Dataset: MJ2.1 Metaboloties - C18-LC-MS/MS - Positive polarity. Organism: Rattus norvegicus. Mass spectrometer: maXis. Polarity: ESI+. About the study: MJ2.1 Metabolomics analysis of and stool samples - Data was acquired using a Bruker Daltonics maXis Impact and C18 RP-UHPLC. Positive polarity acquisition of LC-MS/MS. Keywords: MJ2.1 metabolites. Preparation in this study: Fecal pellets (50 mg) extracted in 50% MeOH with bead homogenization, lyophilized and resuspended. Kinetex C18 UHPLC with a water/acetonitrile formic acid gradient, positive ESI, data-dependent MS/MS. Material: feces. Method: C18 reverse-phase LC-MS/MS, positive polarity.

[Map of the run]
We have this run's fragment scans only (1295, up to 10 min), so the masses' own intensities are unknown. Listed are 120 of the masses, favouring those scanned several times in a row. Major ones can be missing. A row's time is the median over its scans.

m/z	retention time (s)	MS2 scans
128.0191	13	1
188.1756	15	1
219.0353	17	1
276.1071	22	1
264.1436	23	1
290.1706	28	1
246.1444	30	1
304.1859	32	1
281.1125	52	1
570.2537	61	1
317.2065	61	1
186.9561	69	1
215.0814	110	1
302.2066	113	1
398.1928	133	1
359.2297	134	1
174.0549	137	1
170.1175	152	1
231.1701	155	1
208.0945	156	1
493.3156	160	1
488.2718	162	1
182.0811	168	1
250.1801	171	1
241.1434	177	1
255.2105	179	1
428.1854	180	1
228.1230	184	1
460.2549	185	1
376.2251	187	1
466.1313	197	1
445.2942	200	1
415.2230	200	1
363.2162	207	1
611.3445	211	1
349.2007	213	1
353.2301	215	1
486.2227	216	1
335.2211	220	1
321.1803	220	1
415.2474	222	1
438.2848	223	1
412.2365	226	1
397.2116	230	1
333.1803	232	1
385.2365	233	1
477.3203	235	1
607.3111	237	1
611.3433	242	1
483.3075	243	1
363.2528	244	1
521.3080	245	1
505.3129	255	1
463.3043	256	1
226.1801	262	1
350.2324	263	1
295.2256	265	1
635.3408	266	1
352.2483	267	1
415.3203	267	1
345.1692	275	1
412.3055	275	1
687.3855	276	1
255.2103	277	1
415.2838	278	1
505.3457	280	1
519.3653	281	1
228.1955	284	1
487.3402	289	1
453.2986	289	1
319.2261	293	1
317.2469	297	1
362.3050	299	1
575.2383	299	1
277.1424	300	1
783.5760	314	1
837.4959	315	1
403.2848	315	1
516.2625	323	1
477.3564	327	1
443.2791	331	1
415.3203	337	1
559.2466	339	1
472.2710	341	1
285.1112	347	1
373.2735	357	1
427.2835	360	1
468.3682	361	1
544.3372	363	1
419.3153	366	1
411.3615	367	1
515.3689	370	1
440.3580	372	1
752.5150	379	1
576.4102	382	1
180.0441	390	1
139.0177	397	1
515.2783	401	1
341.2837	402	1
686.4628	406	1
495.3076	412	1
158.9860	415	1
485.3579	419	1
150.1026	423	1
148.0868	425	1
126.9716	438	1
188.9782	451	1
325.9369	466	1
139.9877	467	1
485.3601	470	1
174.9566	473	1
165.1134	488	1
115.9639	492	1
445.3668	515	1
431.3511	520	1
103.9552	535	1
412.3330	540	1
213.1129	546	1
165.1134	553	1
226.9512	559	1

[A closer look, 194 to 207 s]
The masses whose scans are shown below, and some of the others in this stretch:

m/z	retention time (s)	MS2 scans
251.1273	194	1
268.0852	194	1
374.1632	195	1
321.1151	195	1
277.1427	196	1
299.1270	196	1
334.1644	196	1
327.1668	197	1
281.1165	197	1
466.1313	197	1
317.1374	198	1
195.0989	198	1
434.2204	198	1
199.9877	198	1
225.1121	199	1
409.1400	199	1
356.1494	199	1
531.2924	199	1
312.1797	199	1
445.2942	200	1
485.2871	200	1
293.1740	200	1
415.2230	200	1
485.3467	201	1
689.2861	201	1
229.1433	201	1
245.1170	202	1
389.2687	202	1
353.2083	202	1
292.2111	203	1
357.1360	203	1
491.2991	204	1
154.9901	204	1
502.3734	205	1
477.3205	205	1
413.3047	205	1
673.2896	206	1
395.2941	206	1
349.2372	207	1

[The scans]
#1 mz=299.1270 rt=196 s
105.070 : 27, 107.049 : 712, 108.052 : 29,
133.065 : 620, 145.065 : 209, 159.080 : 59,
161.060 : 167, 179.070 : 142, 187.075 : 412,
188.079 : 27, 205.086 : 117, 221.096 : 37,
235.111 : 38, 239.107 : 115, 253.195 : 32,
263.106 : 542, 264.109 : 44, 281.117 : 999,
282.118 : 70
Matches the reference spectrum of Enterolactone. Formula C18H18O4, ion [M+H]+, structure O=C1OCC(Cc2cccc(O)c2)C1Cc1cccc(O)c1. Class: Lignans, neolignans and related compounds / Furanoid lignans.
Peaks:
281.117 = C18H17O3+ (loss of H2O)
263.106 = C18H15O2+ (loss of 2 H2O)
239.107 = C16H15O2+ (loss of C2H4O2)
235.111 = C17H15O+ (loss of CH2O2 + H2O)
205.086 = C12H13O3+ (loss of C6H6O)
187.075 = C12H11O2+
179.070 = C10H11O3+
161.060 = C10H9O2+
159.080 = C11H11O+
145.065 = C10H9O+
133.065 = C9H9O+
107.049 = C7H7O+

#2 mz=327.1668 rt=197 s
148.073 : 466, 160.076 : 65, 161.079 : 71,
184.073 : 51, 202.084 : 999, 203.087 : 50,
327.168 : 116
Tentative composition C17H24N2NaO3+. Estimated probability 0.69.
Peaks:
327.168 = C17H24N2NaO3+ precursor
202.084 = C10H13NNaO2+
160.076 = C10H10NO+
148.073 = C7H11NNaO+

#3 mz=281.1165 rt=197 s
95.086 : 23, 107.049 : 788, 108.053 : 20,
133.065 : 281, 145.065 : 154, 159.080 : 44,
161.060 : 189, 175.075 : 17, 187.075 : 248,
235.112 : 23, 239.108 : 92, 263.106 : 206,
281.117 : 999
Comes out with scan 1, and together they fit one molecule, C18H18O4, as [M+H]+ there and [M+H-H2O]+ here. The ion is then C18H17O3+.
Peaks:
281.117 = C18H17O3+ precursor
263.106 = C18H15O2+ (loss of H2O)
187.075 = C12H11O2+ (loss of C6H6O)
161.060 = C10H9O2+
159.080 = C11H11O+
145.065 = C10H9O+
133.065 = C9H9O+
107.049 = C7H7O+

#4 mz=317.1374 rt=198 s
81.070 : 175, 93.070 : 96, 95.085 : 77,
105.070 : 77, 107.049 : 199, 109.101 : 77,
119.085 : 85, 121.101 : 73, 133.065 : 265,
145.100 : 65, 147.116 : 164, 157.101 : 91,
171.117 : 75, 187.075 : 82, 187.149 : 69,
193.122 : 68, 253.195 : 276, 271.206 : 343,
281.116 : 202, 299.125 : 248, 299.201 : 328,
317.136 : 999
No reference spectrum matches. No formula scored well. Precursor loses 2 H2O to 281.116. Low-mass fragments fit 171.117 C13H15+, 157.101 C12H13+, 147.116 C11H15+, 121.101 C9H13+, 119.085 C9H11+, 109.101 C8H13+, 107.049 C7H7O+, 105.070 C8H9+, 95.085 C7H11+, 93.070 C7H9+, 81.070 C6H9+.

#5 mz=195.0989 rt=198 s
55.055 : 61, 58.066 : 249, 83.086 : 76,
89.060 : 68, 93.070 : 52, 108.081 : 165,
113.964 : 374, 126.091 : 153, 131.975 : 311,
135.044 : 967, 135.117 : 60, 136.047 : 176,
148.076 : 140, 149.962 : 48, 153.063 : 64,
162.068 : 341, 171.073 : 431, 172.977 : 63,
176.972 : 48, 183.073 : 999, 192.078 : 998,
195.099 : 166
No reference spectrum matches. No formula scored well. Low-mass fragments fit 126.091 C7H12NO+, 89.060 C4H9O2+, 83.086 C6H11+, 58.066 C3H8N+, 55.055 C4H7+.

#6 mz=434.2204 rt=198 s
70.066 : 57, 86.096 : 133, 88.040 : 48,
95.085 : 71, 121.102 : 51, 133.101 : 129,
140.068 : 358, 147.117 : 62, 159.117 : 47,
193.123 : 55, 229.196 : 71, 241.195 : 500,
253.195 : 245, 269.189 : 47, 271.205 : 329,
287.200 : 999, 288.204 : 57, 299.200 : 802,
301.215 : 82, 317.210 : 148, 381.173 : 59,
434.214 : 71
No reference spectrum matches. No formula scored well. Low-mass fragments fit 147.117 C11H15+, 133.101 C10H13+, 121.102 C9H13+, 95.085 C7H11+, 86.096 C5H12N+, 70.066 C4H8N+.

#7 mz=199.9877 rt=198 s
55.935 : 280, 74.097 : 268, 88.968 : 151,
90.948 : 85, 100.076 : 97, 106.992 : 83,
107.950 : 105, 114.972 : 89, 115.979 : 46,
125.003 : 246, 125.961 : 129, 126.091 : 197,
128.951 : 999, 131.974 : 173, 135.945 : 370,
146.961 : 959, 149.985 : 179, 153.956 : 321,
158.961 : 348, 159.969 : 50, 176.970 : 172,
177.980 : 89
Likely inorganic or metal-containing ion. Estimated probability 0.80.

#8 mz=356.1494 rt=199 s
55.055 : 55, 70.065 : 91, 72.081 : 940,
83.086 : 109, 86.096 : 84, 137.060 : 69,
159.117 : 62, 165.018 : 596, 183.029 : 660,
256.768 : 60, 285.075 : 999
C20H22NO5+; most likely C20H21NO5 as [M+H]+. No structure assigned. Estimated probability 0.94.
Peaks:
285.075 = C16H13O5+ (loss of C4H9N)
183.029 = C8H7O5+
165.018 = C8H5O4+
159.117 = C12H15+
137.060 = C8H9O2+
86.096 = C5H12N+
83.086 = C6H11+
72.081 = C4H10N+
70.065 = C4H8N+
55.055 = C4H7+

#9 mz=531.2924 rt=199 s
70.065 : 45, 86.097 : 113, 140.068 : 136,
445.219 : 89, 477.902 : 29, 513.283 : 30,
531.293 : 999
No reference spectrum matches. No formula scored well. Precursor loses H2O to 513.283. Low-mass fragments fit 86.097 C5H12N+, 70.065 C4H8N+.

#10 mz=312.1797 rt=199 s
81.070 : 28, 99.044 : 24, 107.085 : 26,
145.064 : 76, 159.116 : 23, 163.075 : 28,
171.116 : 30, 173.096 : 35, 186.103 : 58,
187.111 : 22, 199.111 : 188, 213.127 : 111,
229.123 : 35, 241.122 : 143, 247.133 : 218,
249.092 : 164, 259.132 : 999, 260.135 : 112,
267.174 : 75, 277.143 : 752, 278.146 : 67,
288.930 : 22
Tentative composition C16H26NO5+. Estimated probability 0.54.
Peaks:
277.143 = C16H21O4+ (loss of H2O + NH3)
259.132 = C16H19O3+ (loss of 2 H2O + NH3)
247.133 = C15H19O3+
241.122 = C16H17O2+
213.127 = C15H17O+
199.111 = C14H15O+
145.064 = C10H9O+

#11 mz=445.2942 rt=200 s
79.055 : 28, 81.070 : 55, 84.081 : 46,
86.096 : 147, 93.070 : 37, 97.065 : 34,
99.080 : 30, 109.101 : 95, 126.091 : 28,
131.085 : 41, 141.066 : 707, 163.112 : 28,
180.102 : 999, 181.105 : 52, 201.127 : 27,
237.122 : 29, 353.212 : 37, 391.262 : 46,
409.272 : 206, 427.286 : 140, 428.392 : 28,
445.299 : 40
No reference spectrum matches. No formula scored well. Precursor loses 2 H2O to 409.272. Low-mass fragments fit 141.066 C6H9N2O2+, 109.101 C8H13+, 86.096 C5H12N+, 81.070 C6H9+.

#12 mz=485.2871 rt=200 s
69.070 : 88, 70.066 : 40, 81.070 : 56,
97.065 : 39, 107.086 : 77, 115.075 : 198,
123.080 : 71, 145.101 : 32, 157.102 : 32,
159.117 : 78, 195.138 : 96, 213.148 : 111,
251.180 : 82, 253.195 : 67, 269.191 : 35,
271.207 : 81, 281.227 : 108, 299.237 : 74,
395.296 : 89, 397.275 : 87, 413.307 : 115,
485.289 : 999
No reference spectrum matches. No formula scored well. Low-mass fragments fit 159.117 C12H15+, 145.101 C11H13+, 123.080 C8H11O+, 115.075 C6H11O2+, 107.086 C8H11+, 97.065 C6H9O+, 81.070 C6H9+, 70.066 C4H8N+, 69.070 C5H9+.

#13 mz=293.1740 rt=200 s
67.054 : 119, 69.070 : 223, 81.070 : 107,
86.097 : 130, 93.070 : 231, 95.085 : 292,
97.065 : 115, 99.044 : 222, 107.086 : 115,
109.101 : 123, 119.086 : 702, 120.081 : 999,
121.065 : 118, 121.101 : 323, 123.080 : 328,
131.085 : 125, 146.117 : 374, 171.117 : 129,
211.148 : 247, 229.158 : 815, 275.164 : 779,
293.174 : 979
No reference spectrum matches. No formula scored well. Precursor loses H2O to 275.164, CH2O2 + H2O to 229.158. Low-mass fragments fit 171.117 C13H15+, 146.117 C7H16NO2+, 131.085 C10H11+, 123.080 C8H11O+, 121.101 C9H13+, 121.065 C8H9O+, 120.081 C8H10N+, 119.086 C9H11+, 109.101 C8H13+, 107.086 C8H11+, 99.044 C5H7O2+, 97.065 C6H9O+, 95.085 C7H11+, 93.070 C7H9+, 86.097 C5H12N+, 81.070 C6H9+, 69.070 C5H9+, 67.054 C5H7+.

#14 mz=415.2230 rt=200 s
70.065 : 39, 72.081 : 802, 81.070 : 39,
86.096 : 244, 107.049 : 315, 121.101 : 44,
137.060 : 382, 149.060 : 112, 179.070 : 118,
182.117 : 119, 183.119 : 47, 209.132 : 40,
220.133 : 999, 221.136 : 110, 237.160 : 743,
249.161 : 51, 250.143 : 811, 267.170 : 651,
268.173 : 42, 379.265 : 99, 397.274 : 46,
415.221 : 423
C23H31N2O5+; most likely C23H30N2O5 as [M+H]+. No structure assigned. Estimated probability 0.98. Class: Phenols.
Peaks:
415.221 = C23H31N2O5+ precursor
267.170 = C14H23N2O3+
250.143 = C14H20NO3+
237.160 = C13H21N2O2+
220.133 = C13H18NO2+
209.132 = C16H17+
182.117 = C10H16NO2+
179.070 = C10H11O3+
149.060 = C9H9O2+
137.060 = C8H9O2+
121.101 = C9H13+
107.049 = C7H7O+
86.096 = C5H12N+
72.081 = C4H10N+
Ranked candidates for C23H30N2O5 [M+H]+:
COc1cc(CCC(=O)NCCCCNC(=O)CCc2ccc(O)cc2)ccc1O (in silico) 21%
none of these 79%

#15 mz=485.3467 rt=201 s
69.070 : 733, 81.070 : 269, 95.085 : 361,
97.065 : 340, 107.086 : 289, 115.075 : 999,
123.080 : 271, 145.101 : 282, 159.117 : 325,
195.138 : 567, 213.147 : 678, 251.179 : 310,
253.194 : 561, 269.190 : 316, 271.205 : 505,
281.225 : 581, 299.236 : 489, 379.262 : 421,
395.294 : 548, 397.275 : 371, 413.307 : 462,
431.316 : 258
C27H49O7+; most likely C27H48O7 as [M+H]+. No structure assigned. Estimated probability 0.77.
Peaks:
431.316 = C27H43O4+ (loss of 3 H2O)
397.275 = C26H37O3+
395.294 = C27H39O2+
253.194 = C19H25+
251.179 = C19H23+
195.138 = C12H19O2+
159.117 = C12H15+
145.101 = C11H13+
123.080 = C8H11O+
115.075 = C6H11O2+
107.086 = C8H11+
97.065 = C6H9O+
95.085 = C7H11+
81.070 = C6H9+
69.070 = C5H9+

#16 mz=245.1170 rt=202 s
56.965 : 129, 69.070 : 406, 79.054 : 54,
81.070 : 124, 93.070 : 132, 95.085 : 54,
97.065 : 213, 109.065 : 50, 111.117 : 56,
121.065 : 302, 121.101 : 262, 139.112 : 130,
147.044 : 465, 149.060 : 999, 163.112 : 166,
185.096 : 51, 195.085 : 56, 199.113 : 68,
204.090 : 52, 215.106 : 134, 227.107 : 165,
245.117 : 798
Ion formula C15H17O3+; adduct and structure open. Estimated probability 0.99.
Peaks:
245.117 = C15H17O3+ precursor
227.107 = C15H15O2+ (loss of H2O)
215.106 = C14H15O2+ (loss of CH2O)
199.113 = C14H15O+ (loss of CH2O2)
185.096 = C13H13O+ (loss of C2H4O2)
163.112 = C11H15O+ (loss of C4H2O2)
149.060 = C9H9O2+ (loss of C6H8O)
147.044 = C9H7O2+ (loss of C6H10O)
121.101 = C9H13+
121.065 = C8H9O+
109.065 = C7H9O+
97.065 = C6H9O+
95.085 = C7H11+
93.070 = C7H9+
81.070 = C6H9+
79.054 = C6H7+
69.070 = C5H9+

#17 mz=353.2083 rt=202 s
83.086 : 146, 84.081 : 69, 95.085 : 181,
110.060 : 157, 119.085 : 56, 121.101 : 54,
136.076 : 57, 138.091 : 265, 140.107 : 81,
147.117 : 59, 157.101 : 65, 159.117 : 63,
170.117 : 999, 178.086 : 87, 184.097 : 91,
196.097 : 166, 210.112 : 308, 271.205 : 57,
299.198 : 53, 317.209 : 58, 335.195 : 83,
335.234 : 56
Tentative composition C18H29N2O5+. A better scan would help confirm this. Estimated probability 0.65.
Peaks:
210.112 = C11H16NO3+
196.097 = C10H14NO3+
184.097 = C9H14NO3+
178.086 = C10H12NO2+
170.117 = C9H16NO2+
159.117 = C12H15+
157.101 = C12H13+
147.117 = C11H15+
140.107 = C8H14NO+
138.091 = C8H12NO+
136.076 = C8H10NO+
121.101 = C9H13+
119.085 = C9H11+
110.060 = C6H8NO+
95.085 = C7H11+
84.081 = C5H10N+
83.086 = C6H11+

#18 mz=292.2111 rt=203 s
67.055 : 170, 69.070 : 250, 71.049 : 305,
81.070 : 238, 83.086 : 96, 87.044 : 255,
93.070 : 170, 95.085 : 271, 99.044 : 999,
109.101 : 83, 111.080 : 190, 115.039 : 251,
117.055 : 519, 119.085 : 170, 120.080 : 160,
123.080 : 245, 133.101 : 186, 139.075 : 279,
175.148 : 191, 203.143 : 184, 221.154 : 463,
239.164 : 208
Tentatively the lipid FA 14:1;O3 (C14H26O5, [M+NH4]+). Estimated probability 0.70.
Peaks:
239.164 = C14H23O3+ (loss of 2 H2O + NH3)
221.154 = C14H21O2+
203.143 = C14H19O+
175.148 = C13H19+
139.075 = C8H11O2+
133.101 = C10H13+
123.080 = C8H11O+
119.085 = C9H11+
117.055 = C5H9O3+
115.039 = C5H7O3+
111.080 = C7H11O+
109.101 = C8H13+
99.044 = C5H7O2+
95.085 = C7H11+
93.070 = C7H9+
87.044 = C4H7O2+
83.086 = C6H11+
81.070 = C6H9+
71.049 = C4H7O+
69.070 = C5H9+
67.055 = C5H7+

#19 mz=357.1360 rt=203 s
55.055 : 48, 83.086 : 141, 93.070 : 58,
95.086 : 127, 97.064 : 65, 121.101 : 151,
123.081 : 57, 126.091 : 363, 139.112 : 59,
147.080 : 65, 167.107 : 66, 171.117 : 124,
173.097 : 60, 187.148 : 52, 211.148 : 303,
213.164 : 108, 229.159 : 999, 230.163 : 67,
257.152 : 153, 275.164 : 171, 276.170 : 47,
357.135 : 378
C17H25O6S+; most likely C17H24O6S as [M+H]+. No structure assigned. Estimated probability 0.70.
Peaks:
357.135 = C17H25O6S+ precursor
275.164 = C17H23O3+ (loss of H2O3S)
257.152 = C17H21O2+
229.159 = C16H21O+
213.164 = C16H21+
211.148 = C16H19+
187.148 = C14H19+
173.097 = C12H13O+
171.117 = C13H15+
167.107 = C10H15O2+
147.080 = C10H11O+
139.112 = C9H15O+
123.081 = C8H11O+
121.101 = C9H13+
97.064 = C6H9O+
95.086 = C7H11+
93.070 = C7H9+
83.086 = C6H11+
55.055 = C4H7+

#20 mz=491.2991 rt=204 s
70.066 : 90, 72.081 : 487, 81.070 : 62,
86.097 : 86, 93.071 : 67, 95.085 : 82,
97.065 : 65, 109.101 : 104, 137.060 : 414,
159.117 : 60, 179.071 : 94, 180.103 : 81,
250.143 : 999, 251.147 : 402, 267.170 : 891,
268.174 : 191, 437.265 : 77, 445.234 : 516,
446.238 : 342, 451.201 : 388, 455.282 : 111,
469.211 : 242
Tentative composition C28H43O7+. A better scan would help confirm this. Much of the strong signal is not assigned to this ion.

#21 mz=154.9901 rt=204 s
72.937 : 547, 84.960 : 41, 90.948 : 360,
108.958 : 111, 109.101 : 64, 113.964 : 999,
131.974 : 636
Likely inorganic or metal-containing ion. Estimated probability 0.80.

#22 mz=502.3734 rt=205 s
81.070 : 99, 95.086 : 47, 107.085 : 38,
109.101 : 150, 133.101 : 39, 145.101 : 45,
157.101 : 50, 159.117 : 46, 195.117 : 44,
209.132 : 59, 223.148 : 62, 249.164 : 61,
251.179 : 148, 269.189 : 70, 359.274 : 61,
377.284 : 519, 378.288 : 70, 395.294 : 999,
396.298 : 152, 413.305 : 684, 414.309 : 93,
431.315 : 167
Comes out with scan 15, and the two masses fit one molecule, C27H48O7, as [M+H]+ there and [M+NH4]+ here. That would make the ion C27H52NO7+.

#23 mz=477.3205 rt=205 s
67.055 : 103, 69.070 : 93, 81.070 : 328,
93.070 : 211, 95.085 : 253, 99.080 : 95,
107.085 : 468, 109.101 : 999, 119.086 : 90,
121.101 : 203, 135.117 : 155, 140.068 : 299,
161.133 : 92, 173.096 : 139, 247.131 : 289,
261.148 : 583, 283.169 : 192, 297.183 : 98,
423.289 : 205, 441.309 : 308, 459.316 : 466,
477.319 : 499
Tentative composition C28H45O6+. Estimated probability 0.51.
Peaks:
477.319 = C28H45O6+ precursor
423.289 = C28H39O3+ (loss of 3 H2O)
261.148 = C16H21O3+
173.096 = C12H13O+
161.133 = C12H17+
135.117 = C10H15+
121.101 = C9H13+
119.086 = C9H11+
109.101 = C8H13+
107.085 = C8H11+
99.080 = C6H11O+
95.085 = C7H11+
93.070 = C7H9+
81.070 = C6H9+
69.070 = C5H9+
67.055 = C5H7+

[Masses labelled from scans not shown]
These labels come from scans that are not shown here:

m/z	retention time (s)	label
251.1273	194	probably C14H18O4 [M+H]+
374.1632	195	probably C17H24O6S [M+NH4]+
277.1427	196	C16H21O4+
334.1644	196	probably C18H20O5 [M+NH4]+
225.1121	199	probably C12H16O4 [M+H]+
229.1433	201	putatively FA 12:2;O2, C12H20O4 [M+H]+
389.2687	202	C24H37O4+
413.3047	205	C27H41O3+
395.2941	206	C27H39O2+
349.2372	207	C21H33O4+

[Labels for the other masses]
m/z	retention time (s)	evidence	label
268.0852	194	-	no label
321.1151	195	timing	probably [M+H-2H2O]+ of the molecule that gives 374.1632 (C17H24O6S)
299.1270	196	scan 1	putatively Enterolactone, C18H18O4 [M+H]+
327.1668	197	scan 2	tentatively C17H24N2NaO3+
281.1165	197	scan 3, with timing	probably [M+H-H2O]+ of the molecule that gives 299.1270 (putatively Enterolactone)
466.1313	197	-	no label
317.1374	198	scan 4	no label
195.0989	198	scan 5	no label
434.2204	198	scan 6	no label
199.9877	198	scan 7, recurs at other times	probably an inorganic or metal-containing ion (perhaps background, or a peak's tail)
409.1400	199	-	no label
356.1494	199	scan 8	probably C20H21NO5 [M+H]+
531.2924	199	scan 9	no label
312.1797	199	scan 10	tentatively C16H26NO5+
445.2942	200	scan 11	no label
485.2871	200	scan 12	no label
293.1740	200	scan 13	no label
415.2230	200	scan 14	probably C23H30N2O5 [M+H]+
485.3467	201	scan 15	probably C27H48O7 [M+H]+
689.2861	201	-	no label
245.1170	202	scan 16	C15H17O3+
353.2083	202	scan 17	tentatively C18H29N2O5+
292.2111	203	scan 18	tentatively FA 14:1;O3, C14H26O5 [M+NH4]+
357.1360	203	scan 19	probably C17H24O6S [M+H]+
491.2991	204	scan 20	tentatively C28H43O7+ (the spectrum may be mixed)
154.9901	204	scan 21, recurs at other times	probably an inorganic or metal-containing ion (perhaps background, or a peak's tail)
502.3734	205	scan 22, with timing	probably [M+NH4]+ of the molecule that gives 485.3467 (C27H48O7)
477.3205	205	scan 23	tentatively C28H45O6+
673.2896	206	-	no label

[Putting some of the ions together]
- At 195 s, 2 masses probably come from one molecule, C17H24O6S: 374.1632 [M+NH4]+ and 321.1151 [M+H-2H2O]+.
- At 196 s, 2 masses probably come from one molecule, putatively Enterolactone (C18H18O4): 299.1270 [M+H]+ and 281.1165 [M+H-H2O]+.
- At 201 s, 2 masses probably come from one molecule, C27H48O7: 485.3467 [M+H]+ and 502.3734 [M+NH4]+.